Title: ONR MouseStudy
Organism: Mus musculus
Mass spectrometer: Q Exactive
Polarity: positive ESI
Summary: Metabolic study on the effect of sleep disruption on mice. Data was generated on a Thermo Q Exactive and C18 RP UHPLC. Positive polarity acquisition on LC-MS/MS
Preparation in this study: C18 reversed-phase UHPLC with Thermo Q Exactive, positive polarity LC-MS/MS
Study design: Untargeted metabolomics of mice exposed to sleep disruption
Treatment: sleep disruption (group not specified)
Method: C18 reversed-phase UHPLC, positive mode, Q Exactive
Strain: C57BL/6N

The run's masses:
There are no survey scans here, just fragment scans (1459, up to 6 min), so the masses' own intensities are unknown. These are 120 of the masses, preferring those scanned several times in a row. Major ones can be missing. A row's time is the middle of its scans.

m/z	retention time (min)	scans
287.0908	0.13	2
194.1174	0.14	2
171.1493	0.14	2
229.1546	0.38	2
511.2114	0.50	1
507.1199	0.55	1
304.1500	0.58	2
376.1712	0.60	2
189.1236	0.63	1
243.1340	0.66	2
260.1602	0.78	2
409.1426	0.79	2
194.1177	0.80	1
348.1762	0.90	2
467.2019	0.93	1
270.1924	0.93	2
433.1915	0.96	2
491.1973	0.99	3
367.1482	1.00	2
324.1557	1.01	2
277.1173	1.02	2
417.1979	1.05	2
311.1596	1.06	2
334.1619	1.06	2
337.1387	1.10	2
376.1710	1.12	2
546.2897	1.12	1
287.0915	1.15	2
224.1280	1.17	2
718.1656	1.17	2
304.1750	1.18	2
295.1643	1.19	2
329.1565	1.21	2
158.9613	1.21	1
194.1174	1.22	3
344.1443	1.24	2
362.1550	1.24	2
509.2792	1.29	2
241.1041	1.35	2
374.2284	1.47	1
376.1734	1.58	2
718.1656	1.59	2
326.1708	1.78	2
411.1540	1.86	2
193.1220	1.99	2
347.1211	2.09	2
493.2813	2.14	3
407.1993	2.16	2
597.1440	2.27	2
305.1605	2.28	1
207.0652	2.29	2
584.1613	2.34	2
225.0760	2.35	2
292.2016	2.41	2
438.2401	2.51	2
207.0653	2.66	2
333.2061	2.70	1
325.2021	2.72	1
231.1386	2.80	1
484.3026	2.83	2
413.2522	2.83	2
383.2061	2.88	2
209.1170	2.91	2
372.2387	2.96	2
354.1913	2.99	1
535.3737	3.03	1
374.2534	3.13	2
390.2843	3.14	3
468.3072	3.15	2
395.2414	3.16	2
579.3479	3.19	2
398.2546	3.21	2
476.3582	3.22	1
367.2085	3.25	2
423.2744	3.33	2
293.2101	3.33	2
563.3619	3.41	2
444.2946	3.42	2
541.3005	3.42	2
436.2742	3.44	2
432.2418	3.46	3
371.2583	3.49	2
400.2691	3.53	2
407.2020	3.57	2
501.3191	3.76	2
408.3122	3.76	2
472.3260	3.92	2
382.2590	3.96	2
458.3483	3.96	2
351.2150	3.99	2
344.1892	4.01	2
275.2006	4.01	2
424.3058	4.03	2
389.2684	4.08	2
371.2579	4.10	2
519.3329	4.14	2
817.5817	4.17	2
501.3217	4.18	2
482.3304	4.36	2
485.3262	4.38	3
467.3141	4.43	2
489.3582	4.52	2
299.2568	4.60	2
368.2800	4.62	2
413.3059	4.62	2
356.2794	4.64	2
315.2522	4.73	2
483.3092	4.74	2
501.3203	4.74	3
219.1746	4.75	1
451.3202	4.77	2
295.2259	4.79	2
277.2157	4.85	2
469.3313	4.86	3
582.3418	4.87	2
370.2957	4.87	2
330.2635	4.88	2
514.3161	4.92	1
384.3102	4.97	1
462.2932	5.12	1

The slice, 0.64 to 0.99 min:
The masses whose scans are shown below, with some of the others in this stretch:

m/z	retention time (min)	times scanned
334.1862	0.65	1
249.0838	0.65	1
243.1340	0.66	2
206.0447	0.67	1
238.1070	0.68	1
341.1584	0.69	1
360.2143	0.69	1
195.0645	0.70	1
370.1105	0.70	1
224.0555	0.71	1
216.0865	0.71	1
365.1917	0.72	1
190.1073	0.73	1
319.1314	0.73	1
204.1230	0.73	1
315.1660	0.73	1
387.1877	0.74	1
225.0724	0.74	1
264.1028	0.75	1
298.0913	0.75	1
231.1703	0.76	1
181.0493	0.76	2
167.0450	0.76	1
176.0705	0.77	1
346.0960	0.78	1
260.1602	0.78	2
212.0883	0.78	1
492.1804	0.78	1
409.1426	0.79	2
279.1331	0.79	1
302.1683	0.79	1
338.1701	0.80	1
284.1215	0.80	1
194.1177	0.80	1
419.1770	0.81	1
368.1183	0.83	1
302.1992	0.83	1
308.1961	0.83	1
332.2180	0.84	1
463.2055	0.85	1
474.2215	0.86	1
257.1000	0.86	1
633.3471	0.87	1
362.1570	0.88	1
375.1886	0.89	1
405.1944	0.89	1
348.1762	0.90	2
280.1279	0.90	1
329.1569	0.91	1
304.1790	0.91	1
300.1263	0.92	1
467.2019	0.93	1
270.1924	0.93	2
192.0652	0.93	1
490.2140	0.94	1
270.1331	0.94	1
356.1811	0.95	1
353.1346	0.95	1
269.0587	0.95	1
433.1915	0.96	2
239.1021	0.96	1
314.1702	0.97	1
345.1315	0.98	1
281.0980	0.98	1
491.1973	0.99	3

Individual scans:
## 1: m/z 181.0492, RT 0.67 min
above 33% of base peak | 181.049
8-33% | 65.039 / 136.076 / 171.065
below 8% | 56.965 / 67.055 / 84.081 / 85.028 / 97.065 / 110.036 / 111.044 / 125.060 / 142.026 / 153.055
Neutral losses: CO to 153.055. Low-mass fragments fit 85.028 C4H5O2+, 67.055 C5H7+, 65.039 C5H5+. Formula: undetermined. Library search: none.

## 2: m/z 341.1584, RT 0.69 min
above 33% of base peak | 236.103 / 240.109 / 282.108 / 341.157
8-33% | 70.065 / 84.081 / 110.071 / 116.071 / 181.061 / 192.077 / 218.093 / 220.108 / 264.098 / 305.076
Low-mass fragments fit 116.071 C5H10NO2+, 84.081 C5H10N+, 70.065 C4H8N+. Formula: undetermined. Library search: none.

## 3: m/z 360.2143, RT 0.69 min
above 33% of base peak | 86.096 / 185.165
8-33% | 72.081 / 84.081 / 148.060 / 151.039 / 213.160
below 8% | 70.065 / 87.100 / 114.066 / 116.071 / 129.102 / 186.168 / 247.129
Tentatively Leu-Val-Glu, CC(C)CC(N)C(=O)NC(C(=O)NC(CCC(=O)O)C(=O)O)C(C)C or a related isomer (C16H29N3O6, [M+H]+). Estimated probability 0.50. Likely class: Polypeptides.
Candidates for C16H29N3O6 [M+H]+, with the chance of each:
- Leu-Val-Glu, CC(C)CC(N)C(=O)NC(C(=O)NC(CCC(=O)O)C(=O)O)C(C)C: 8%
- Val-Leu-Glu, CC(C)CC(NC(=O)C(N)C(C)C)C(=O)NC(CCC(=O)O)C(=O)O: 6%
- not listed: 86%
Annotated peaks:
- 70.065: C4H8N+
- 72.081: C4H10N+
- 84.081: C5H10N+
- 86.096: C5H12N+
- 114.066: C4H8N3O+
- 116.071: C5H10NO2+
- 129.102: C6H13N2O+
- 148.060: C5H10NO4+
- 151.039: C8H7O3+
- 185.165: C10H21N2O+
- 213.160: C11H21N2O2+
- 247.129: C10H19N2O5+

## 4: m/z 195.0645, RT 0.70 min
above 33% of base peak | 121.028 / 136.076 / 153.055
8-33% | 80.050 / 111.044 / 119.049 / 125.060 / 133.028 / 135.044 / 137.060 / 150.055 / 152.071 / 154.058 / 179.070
Ion C10H11O4+, likely [M+H]+ of C10H10O4; structure open. Estimated probability 0.89.
Annotated peaks:
- 111.044: C6H7O2+ (C4H4O2 lost)
- 119.049: C8H7O+ (C2H4O3 lost)
- 121.028: C7H5O2+ (C3H6O2 lost)
- 125.060: C7H9O2+ (C3H2O2 lost)
- 133.028: C8H5O2+ (C2H6O2 lost)
- 135.044: C8H7O2+ (C2H4O2 lost)
- 137.060: C8H9O2+ (C2H2O2 lost)
- 153.055: C8H9O3+ (C2H2O lost)

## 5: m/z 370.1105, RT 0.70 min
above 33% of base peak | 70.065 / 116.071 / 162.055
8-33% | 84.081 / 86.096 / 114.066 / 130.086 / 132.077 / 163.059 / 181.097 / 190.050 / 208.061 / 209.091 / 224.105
Tentative composition C16H20NO9+. A better scan would help confirm this. Estimated probability 0.73.
Annotated peaks:
- 70.065: C4H8N+
- 84.081: C5H10N+
- 86.096: C5H12N+
- 116.071: C5H10NO2+
- 130.086: C6H12NO2+
- 162.055: C9H8NO2+
- 190.050: C10H8NO3+
- 208.061: C10H10NO4+
- 224.105: C12H16O4+•

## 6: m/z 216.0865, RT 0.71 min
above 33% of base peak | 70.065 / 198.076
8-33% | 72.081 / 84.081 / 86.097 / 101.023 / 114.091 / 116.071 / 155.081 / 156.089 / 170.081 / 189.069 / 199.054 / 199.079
[M+H]+ of C9H13NO5; best candidate, uncertain: Succinyl-L-proline, O=C(O)CCC(=O)N1CCCC1C(=O)O. Estimated probability 0.59. Likely class: Carboxylic acids and derivatives.
Candidates for C9H13NO5 [M+H]+, with the chance of each:
- Succinyl-L-proline, O=C(O)CCC(=O)N1CCCC1C(=O)O: 59%
- not listed: 41%
Annotated peaks:
- 70.065: C4H8N+
- 72.081: C4H10N+
- 84.081: C5H10N+
- 86.097: C5H12N+
- 101.023: C4H5O3+
- 114.091: C6H12NO+
- 116.071: C5H10NO2+
- 170.081: C8H12NO3+ (CH2O2 lost)
- 198.076: C9H12NO4+ (H2O lost)

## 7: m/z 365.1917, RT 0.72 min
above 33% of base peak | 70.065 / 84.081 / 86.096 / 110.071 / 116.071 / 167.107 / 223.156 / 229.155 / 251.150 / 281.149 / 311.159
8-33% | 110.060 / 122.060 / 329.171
Ion C15H29N2O8+, likely [M+H]+ of C15H28N2O8; structure open. A better scan would help confirm this. Estimated probability 0.75.
Annotated peaks:
- 70.065: C4H8N+
- 84.081: C5H10N+
- 86.096: C5H12N+
- 110.060: C6H8NO+
- 116.071: C5H10NO2+
- 122.060: C7H8NO+
- 167.107: C10H15O2+
- 223.156: C10H23O5+
- 229.155: C11H21N2O3+
- 251.150: C11H23O6+
- 281.149: C14H21N2O4+
- 311.159: C15H23N2O5+ (3 H2O lost)
- 329.171: C15H25N2O6+ (2 H2O lost)

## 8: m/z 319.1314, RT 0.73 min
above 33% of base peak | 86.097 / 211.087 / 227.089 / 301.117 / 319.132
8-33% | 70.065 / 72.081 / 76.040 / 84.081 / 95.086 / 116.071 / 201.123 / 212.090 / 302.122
Low-mass fragments fit 116.071 C5H10NO2+, 95.086 C7H11+, 86.097 C5H12N+, 84.081 C5H10N+, 76.040 C2H6NO2+, 72.081 C4H10N+, 70.065 C4H8N+. Formula: undetermined. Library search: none.

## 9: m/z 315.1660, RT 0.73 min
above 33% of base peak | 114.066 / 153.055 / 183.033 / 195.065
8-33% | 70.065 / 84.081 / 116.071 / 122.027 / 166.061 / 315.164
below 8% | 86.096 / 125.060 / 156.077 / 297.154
Low-mass fragments fit 116.071 C5H10NO2+, 86.096 C5H12N+, 84.081 C5H10N+, 70.065 C4H8N+. Formula: undetermined. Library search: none.

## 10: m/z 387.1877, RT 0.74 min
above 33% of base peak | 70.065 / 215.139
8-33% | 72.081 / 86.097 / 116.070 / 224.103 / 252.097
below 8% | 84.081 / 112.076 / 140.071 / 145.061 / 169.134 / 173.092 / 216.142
Ion C16H27N4O7+, likely [M+H]+ of C16H26N4O7; structure open. Estimated probability 0.98.
Candidates for C16H26N4O7 [M+H]+, with the chance of each:
- CC(C)C(NC(=O)C1CCCN1C(=O)CNC(=O)C(N)CC(=O)O)C(=O)O (in silico): 19%
- not listed: 81%
Annotated peaks:
- 70.065: C4H8N+
- 72.081: C4H10N+
- 84.081: C5H10N+
- 86.097: C5H12N+
- 112.076: C6H10NO+
- 116.070: C5H10NO2+
- 140.071: C7H10NO2+
- 145.061: C5H9N2O3+
- 169.134: C9H17N2O+
- 173.092: C7H13N2O3+
- 215.139: C10H19N2O3+
- 224.103: C10H14N3O3+
- 252.097: C11H14N3O4+

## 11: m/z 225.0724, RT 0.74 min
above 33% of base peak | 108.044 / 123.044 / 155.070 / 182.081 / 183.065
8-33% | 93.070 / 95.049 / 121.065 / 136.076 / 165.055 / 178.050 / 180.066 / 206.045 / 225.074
Low-mass fragments fit 93.070 C7H9+. Formula: undetermined. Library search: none.

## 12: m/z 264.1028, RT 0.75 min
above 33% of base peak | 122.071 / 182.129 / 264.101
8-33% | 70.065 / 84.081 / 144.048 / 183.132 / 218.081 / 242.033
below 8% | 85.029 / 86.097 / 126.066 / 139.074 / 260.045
Low-mass fragments fit 86.097 C5H12N+, 85.029 C4H5O2+, 84.081 C5H10N+, 70.065 C4H8N+. Formula: undetermined. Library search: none.

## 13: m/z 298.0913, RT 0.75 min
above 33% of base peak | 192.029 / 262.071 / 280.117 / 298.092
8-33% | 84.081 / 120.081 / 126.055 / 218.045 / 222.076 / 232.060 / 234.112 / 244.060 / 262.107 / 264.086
Ion C13H16NO7+, likely [M+H]+ of C13H15NO7; structure open. A better scan would help confirm this. Estimated probability 0.78.
Annotated peaks:
- 84.081: C5H10N+
- 120.081: C8H10N+
- 126.055: C6H8NO2+
- 192.029: C9H6NO4+
- 218.045: C11H8NO4+
- 222.076: C11H12NO4+ (C2H4O3 lost)
- 232.060: C12H10NO4+
- 244.060: C13H10NO4+ (3 H2O lost)
- 262.071: C13H12NO5+ (2 H2O lost)
- 298.092: C13H16NO7+ precursor

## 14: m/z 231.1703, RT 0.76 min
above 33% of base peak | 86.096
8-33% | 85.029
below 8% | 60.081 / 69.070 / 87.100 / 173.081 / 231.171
Ion C11H23N2O3+, likely [M+H]+ of C11H22N2O3; structure open. Estimated probability 0.95.
Candidates for C11H22N2O3 [M+H]+, with the chance of each:
- H-Ile-Val-OH, CCC(C)C(N)C(=O)NC(C(=O)O)C(C)C: 11%
- Leucylvaline, CC(C)CC(N)C(=O)NC(C(=O)O)C(C)C: 5%
- not listed: 84%
Annotated peaks:
- 69.070: C5H9+
- 85.029: C4H5O2+
- 86.096: C5H12N+
- 231.171: C11H23N2O3+ precursor

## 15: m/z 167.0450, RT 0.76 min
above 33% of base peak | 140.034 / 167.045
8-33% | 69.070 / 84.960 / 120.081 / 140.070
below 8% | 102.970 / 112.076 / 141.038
Ion C7H7N2O3+, likely [M+H]+ of C7H6N2O3; structure open. Estimated probability 0.98.
Annotated peaks:
- 140.034: C6H6NO3+ (HCN lost)
- 167.045: C7H7N2O3+ precursor

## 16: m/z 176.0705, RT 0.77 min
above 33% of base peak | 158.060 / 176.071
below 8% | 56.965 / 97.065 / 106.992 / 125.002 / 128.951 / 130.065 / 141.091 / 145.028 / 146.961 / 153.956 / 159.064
The ion is C10H10NO2+. May be an in-source fragment. Estimated probability 1.00.
Annotated peaks:
- 130.065: C9H8N+ (CH2O2 lost)
- 145.028: C9H5O2+ (CH5N lost)
- 158.060: C10H8NO+ (H2O lost)
- 176.071: C10H10NO2+ precursor

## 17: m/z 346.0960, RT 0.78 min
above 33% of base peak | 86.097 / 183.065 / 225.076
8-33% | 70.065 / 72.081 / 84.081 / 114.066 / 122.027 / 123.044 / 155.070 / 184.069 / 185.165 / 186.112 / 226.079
Ion C14H20NO7S+, likely [M+H]+ of C14H19NO7S; structure open. Estimated probability 0.96.
Candidates for C14H19NO7S [M+H]+, with the chance of each:
- COc1cc(C(CC(=O)O)SCC(N)C(=O)O)cc(OC)c1O (in silico): 19%
- not listed: 81%
Annotated peaks:
- 70.065: C4H8N+
- 72.081: C4H10N+
- 84.081: C5H10N+
- 86.097: C5H12N+
- 122.027: C3H8NO2S+
- 123.044: C7H7O2+
- 155.070: C8H11O3+
- 183.065: C9H11O4+
- 186.112: C9H16NO3+
- 225.076: C11H13O5+

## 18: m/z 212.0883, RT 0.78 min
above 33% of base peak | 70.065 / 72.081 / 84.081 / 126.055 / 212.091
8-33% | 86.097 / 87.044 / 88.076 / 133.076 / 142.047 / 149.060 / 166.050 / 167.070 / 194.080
Ion C8H15NNaO4+, likely [M+Na]+ of C8H15NO4; structure open. This ion alone may not settle the call. Estimated probability 0.75.
Annotated peaks:
- 70.065: C4H8N+
- 72.081: C4H10N+
- 84.081: C5H10N+
- 86.097: C5H12N+
- 87.044: C4H7O2+
- 88.076: C4H10NO+
- 126.055: C6H8NO2+
- 142.047: C4H9NNaO3+ (C4H6O lost)
- 194.080: C8H13NNaO3+ (H2O lost)
- 212.091: C8H15NNaO4+ precursor

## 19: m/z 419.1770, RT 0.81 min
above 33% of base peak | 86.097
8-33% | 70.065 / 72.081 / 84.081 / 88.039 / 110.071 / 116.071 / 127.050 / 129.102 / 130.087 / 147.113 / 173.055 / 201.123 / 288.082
Ion C16H27N4O9+, likely [M+H]+ of C16H26N4O9; structure open. Estimated probability 0.95. Likely class: Polypeptides.
Annotated peaks:
- 70.065: C4H8N+
- 72.081: C4H10N+
- 84.081: C5H10N+
- 86.097: C5H12N+
- 88.039: C3H6NO2+
- 110.071: C5H8N3+
- 116.071: C5H10NO2+
- 127.050: C5H7N2O2+
- 129.102: C6H13N2O+
- 130.087: C6H12NO2+
- 147.113: C6H15N2O2+
- 173.055: C6H9N2O4+
- 201.123: C9H17N2O3+
- 288.082: C10H14N3O7+

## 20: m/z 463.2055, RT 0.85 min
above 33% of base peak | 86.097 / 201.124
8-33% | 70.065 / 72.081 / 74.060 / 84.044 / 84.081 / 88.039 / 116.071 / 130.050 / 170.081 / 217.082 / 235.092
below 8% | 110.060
Ion C18H31N4O10+, likely [M+H]+ of C18H30N4O10; structure open. Estimated probability 0.96. Likely class: Polypeptides.
Candidates for C18H30N4O10 [M+H]+, with the chance of each:
- Asp-Leu-Thr-Asp, CC(C)CC(NC(=O)C(N)CC(=O)O)C(=O)NC(C(=O)NC(CC(=O)O)C(=O)O)C(C)O: 19%
- CC(C)CC(N)C(=O)NC(CC(=O)O)C(=O)NC(C(=O)NC(CC(=O)O)C(=O)O)C(C)O (in silico): 4%
- not listed: 77%
Annotated peaks:
- 70.065: C4H8N+
- 72.081: C4H10N+
- 74.060: C3H8NO+
- 84.044: C4H6NO+
- 84.081: C5H10N+
- 86.097: C5H12N+
- 88.039: C3H6NO2+
- 110.060: C6H8NO+
- 116.071: C5H10NO2+
- 130.050: C5H8NO3+
- 170.081: C8H12NO3+
- 201.124: C9H17N2O3+
- 217.082: C8H13N2O5+
- 235.092: C8H15N2O6+

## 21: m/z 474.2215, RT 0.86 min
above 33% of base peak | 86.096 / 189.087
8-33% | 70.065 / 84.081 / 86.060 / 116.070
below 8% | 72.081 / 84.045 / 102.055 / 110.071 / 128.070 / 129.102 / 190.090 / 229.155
The ion is C19H32N5O9+. Estimated probability 0.98.
Annotated peaks:
- 70.065: C4H8N+
- 72.081: C4H10N+
- 84.045: C4H6NO+
- 84.081: C5H10N+
- 86.060: C4H8NO+
- 86.096: C5H12N+
- 102.055: C4H8NO2+
- 110.071: C5H8N3+
- 116.070: C5H10NO2+
- 128.070: C6H10NO2+
- 129.102: C6H13N2O+
- 189.087: C7H13N2O4+
- 229.155: C11H21N2O3+

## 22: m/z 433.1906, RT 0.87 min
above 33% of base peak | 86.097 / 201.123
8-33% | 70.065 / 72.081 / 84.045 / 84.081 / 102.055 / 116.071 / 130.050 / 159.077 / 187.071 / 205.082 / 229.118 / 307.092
Ion C17H29N4O9+, likely [M+H]+ of C17H28N4O9; structure open. Estimated probability 0.92.
Annotated peaks:
- 70.065: C4H8N+
- 72.081: C4H10N+
- 84.045: C4H6NO+
- 84.081: C5H10N+
- 86.097: C5H12N+
- 102.055: C4H8NO2+
- 116.071: C5H10NO2+
- 130.050: C5H8NO3+
- 159.077: C6H11N2O3+
- 187.071: C7H11N2O4+
- 201.123: C9H17N2O3+
- 205.082: C7H13N2O5+
- 229.118: C10H17N2O4+
- 307.092: C14H15N2O6+

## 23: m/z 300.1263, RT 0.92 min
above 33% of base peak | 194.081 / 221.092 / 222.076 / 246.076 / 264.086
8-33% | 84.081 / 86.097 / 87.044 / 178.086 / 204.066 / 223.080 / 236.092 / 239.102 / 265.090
Low-mass fragments fit 87.044 C4H7O2+, 86.097 C5H12N+, 84.081 C5H10N+. Formula: undetermined. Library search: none.

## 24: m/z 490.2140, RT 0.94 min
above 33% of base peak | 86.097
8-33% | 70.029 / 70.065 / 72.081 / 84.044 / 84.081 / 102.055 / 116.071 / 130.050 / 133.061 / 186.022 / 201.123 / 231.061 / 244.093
Ion C19H32N5O10+, likely [M+H]+ of C19H31N5O10; structure open. A better scan would help confirm this. Estimated probability 0.85.
Annotated peaks:
- 70.029: C3H4NO+
- 70.065: C4H8N+
- 72.081: C4H10N+
- 84.044: C4H6NO+
- 84.081: C5H10N+
- 86.097: C5H12N+
- 102.055: C4H8NO2+
- 116.071: C5H10NO2+
- 130.050: C5H8NO3+
- 133.061: C4H9N2O3+
- 201.123: C9H17N2O3+
- 231.061: C8H11N2O6+
- 244.093: C9H14N3O5+

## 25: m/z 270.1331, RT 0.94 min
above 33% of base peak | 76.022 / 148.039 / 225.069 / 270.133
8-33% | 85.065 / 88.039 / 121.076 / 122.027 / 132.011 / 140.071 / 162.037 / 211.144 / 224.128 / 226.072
Tentative composition C13H20NO5+. A better scan would help confirm this.

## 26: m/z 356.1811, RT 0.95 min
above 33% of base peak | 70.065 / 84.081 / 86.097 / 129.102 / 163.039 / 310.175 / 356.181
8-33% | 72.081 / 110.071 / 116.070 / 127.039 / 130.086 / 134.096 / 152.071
Tentative composition C16H26N3O6+. Estimated probability 0.69.
Annotated peaks:
- 70.065: C4H8N+
- 72.081: C4H10N+
- 84.081: C5H10N+
- 86.097: C5H12N+
- 110.071: C5H8N3+
- 116.070: C5H10NO2+
- 127.039: C6H7O3+
- 129.102: C6H13N2O+
- 130.086: C6H12NO2+
- 134.096: C9H12N+
- 152.071: C8H10NO2+
- 163.039: C9H7O3+
- 310.175: C15H24N3O4+ (CH2O2 lost)
- 356.181: C16H26N3O6+ precursor

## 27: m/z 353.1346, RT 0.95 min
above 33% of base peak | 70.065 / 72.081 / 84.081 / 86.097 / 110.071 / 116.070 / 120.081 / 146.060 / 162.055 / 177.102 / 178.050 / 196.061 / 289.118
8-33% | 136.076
Tentative composition C16H21N2O7+. Estimated probability 0.55.
Annotated peaks:
- 70.065: C4H8N+
- 72.081: C4H10N+
- 84.081: C5H10N+
- 86.097: C5H12N+
- 116.070: C5H10NO2+
- 120.081: C8H10N+
- 136.076: C8H10NO+
- 146.060: C9H8NO+
- 162.055: C9H8NO2+
- 177.102: C10H13N2O+
- 178.050: C9H8NO3+
- 196.061: C9H10NO4+
- 289.118: C15H17N2O4+ (CH2O2 + H2O lost)

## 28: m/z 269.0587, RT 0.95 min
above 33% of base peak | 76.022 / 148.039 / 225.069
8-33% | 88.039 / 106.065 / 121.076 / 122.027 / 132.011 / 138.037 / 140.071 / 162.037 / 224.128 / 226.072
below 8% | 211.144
Ion C11H13N2O4S+, likely [M+H]+ of C11H12N2O4S; structure open. Estimated probability 0.90. Likely class: Carboxylic acids and derivatives.
Annotated peaks:
- 76.022: C2H6NS+
- 88.039: C3H6NO2+
- 106.065: C7H8N+
- 121.076: C7H9N2+
- 122.027: C3H8NO2S+
- 132.011: C4H6NO2S+
- 138.037: C7H8NS+
- 140.071: C7H10NO2+
- 148.039: C8H6NO2+
- 162.037: C9H8NS+
- 225.069: C10H13N2O2S+ (CO2 lost)

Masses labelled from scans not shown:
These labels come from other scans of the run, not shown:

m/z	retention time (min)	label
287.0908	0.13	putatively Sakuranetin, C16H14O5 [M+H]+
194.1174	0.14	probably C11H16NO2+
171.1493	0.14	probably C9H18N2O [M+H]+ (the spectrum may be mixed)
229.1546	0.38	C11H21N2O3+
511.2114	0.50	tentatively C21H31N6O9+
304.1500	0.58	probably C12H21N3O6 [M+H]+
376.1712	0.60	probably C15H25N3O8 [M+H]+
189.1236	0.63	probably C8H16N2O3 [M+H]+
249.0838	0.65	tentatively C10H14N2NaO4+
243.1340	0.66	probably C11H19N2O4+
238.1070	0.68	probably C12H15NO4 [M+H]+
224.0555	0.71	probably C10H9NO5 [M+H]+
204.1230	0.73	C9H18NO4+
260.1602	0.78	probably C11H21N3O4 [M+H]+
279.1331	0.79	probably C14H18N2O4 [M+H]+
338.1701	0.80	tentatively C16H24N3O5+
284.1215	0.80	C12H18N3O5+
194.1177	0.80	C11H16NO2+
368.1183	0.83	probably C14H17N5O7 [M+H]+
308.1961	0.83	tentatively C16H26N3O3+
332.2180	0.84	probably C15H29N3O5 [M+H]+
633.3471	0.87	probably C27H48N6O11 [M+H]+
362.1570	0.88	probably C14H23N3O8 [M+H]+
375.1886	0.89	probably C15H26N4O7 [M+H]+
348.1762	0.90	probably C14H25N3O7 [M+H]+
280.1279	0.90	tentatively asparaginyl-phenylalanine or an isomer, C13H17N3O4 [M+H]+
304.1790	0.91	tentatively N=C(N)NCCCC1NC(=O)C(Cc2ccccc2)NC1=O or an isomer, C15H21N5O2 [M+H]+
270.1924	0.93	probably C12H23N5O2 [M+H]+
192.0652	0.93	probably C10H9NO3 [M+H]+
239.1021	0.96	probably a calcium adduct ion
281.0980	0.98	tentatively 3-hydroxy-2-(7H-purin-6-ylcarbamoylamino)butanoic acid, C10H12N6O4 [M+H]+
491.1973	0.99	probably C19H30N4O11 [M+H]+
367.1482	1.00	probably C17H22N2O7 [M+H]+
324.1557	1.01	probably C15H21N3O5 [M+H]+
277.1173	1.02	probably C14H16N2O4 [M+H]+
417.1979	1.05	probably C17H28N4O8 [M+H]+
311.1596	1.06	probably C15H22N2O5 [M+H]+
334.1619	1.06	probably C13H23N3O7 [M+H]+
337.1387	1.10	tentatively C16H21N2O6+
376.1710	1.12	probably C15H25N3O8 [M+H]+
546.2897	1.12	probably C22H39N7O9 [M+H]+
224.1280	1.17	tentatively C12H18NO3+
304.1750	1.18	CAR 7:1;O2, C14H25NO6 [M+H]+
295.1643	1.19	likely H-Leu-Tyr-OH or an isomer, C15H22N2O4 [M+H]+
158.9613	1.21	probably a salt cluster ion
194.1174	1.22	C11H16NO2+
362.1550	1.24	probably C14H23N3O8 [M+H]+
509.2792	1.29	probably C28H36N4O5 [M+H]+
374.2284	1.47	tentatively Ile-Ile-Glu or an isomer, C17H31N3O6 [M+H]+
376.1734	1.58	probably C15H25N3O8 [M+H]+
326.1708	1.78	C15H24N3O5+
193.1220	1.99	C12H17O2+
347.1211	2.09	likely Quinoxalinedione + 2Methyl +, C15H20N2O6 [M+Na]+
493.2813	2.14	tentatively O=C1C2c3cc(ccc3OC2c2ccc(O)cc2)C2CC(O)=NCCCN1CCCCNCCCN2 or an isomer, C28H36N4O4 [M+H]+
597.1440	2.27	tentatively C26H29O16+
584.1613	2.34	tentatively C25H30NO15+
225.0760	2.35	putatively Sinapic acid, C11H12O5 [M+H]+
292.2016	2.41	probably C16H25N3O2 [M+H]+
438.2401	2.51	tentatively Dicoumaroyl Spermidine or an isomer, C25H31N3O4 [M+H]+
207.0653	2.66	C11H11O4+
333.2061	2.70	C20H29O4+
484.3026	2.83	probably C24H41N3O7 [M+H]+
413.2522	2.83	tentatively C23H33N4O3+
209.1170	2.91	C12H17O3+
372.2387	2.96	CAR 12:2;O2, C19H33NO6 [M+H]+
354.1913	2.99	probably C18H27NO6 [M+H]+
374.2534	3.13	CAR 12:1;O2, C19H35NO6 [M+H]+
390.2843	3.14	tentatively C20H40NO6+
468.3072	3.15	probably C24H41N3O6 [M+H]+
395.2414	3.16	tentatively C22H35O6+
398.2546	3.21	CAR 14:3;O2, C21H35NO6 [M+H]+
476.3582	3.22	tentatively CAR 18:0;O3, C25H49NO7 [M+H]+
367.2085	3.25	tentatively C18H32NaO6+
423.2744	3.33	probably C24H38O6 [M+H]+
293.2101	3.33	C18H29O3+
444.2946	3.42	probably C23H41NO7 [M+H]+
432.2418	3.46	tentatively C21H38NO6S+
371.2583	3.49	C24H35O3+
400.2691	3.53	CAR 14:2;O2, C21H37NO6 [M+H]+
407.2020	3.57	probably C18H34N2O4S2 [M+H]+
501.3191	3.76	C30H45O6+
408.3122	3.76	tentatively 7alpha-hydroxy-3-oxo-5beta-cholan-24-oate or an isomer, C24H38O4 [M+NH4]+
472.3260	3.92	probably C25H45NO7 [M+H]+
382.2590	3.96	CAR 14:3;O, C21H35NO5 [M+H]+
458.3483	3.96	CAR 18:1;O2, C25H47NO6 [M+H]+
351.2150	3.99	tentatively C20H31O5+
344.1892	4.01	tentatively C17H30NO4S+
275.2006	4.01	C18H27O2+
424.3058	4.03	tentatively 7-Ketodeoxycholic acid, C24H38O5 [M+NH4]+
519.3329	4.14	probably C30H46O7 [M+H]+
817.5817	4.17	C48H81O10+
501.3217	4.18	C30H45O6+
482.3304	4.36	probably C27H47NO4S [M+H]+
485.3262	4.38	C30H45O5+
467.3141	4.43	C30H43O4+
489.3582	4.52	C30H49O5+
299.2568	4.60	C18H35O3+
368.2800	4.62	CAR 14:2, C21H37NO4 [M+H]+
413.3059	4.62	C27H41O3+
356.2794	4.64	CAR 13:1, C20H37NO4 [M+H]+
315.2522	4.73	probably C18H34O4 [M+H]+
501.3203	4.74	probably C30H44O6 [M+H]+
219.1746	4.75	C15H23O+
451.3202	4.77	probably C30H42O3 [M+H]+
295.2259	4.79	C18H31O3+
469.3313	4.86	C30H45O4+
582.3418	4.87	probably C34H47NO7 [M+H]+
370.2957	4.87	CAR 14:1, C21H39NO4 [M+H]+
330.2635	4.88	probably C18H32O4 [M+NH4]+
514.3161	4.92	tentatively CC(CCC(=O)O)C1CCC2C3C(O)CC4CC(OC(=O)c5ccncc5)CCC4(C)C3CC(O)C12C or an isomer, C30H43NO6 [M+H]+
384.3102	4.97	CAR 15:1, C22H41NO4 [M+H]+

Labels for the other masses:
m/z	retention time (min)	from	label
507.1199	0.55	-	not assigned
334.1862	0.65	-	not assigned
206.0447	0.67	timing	probably [M+H-H2O]+ of the molecule that gives 224.0555 (C10H9NO5)
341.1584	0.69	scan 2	not assigned
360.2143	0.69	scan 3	tentatively Leu-Val-Glu or an isomer, C16H29N3O6 [M+H]+
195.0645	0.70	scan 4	probably C10H10O4 [M+H]+
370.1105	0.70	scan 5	tentatively C16H20NO9+
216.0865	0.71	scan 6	tentatively Succinyl-L-proline, C9H13NO5 [M+H]+
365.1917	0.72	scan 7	probably C15H28N2O8 [M+H]+
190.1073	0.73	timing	probably [M+H]+ of the molecule that gives 212.0883 (C8H15NO4)
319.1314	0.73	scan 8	not assigned
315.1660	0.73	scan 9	not assigned
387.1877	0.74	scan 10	probably C16H26N4O7 [M+H]+
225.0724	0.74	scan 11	not assigned
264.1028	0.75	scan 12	not assigned
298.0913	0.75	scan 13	probably C13H15NO7 [M+H]+
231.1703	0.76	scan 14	probably C11H22N2O3 [M+H]+
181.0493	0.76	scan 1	not assigned
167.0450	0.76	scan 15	probably C7H6N2O3 [M+H]+
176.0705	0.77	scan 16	C10H10NO2+
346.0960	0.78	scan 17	probably C14H19NO7S [M+H]+
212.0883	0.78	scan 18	probably C8H15NO4 [M+Na]+
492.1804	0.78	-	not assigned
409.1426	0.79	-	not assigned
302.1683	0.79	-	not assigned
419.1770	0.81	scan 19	probably C16H26N4O9 [M+H]+
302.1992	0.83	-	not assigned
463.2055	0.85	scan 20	probably C18H30N4O10 [M+H]+
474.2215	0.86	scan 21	C19H32N5O9+
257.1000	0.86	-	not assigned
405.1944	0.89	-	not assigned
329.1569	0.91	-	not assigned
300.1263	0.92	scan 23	not assigned
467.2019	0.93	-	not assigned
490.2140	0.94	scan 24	probably C19H31N5O10 [M+H]+
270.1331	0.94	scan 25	tentatively C13H20NO5+
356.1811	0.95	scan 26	tentatively C16H26N3O6+
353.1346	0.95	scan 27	tentatively C16H21N2O7+
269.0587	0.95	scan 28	probably C11H12N2O4S [M+H]+
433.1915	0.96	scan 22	probably C17H28N4O9 [M+H]+
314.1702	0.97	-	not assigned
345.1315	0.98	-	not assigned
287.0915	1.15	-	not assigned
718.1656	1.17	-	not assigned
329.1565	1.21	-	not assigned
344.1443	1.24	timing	probably [M+H-H2O]+ of the molecule that gives 362.1550 (C14H23N3O8)
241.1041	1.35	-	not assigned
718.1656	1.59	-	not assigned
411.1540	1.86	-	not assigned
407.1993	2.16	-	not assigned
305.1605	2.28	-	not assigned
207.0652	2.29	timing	probably [M+H-H2O]+ of the molecule that gives 225.0760 (putatively Sinapic acid)
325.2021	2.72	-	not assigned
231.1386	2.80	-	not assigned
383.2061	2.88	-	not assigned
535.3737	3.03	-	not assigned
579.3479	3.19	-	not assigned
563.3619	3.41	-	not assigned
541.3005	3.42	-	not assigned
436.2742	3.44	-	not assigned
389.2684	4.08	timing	probably [M+H-H2O]+ of the molecule that gives 424.3058 (tentatively 7-Ketodeoxycholic acid)
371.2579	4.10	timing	probably [M+H-2H2O]+ of the molecule that gives 424.3058 (tentatively 7-Ketodeoxycholic acid)
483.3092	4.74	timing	probably [M+H-H2O]+ of the molecule that gives 501.3203 (C30H44O6)
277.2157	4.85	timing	probably [M+H-2H2O]+ of the molecule that gives 330.2635 (C18H32O4)
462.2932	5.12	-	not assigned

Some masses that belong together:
- At 0.71 min, 2 masses probably come from one molecule, C10H9NO5: 224.0555 [M+H]+ and 206.0447 [M+H-H2O]+.
- At 0.78 min, 2 masses probably come from one molecule, C8H15NO4: 212.0883 [M+Na]+ and 190.1073 [M+H]+.
- At 1.24 min, 2 masses probably come from one molecule, C14H23N3O8: 362.1550 [M+H]+ and 344.1443 [M+H-H2O]+.
- At 2.35 min, 2 masses probably come from one molecule, putatively Sinapic acid (C11H12O5): 225.0760 [M+H]+ and 207.0652 [M+H-H2O]+.
- At 4.03 min, 3 masses probably come from one molecule, tentatively 7-Ketodeoxycholic acid (C24H38O5): 424.3058 [M+NH4]+, 389.2684 [M+H-H2O]+ and 371.2579 [M+H-2H2O]+.
- At 4.74 min, 2 masses probably come from one molecule, C30H44O6: 501.3203 [M+H]+ and 483.3092 [M+H-H2O]+.
- At 4.88 min, 2 masses probably come from one molecule, C18H32O4: 330.2635 [M+NH4]+ and 277.2157 [M+H-2H2O]+.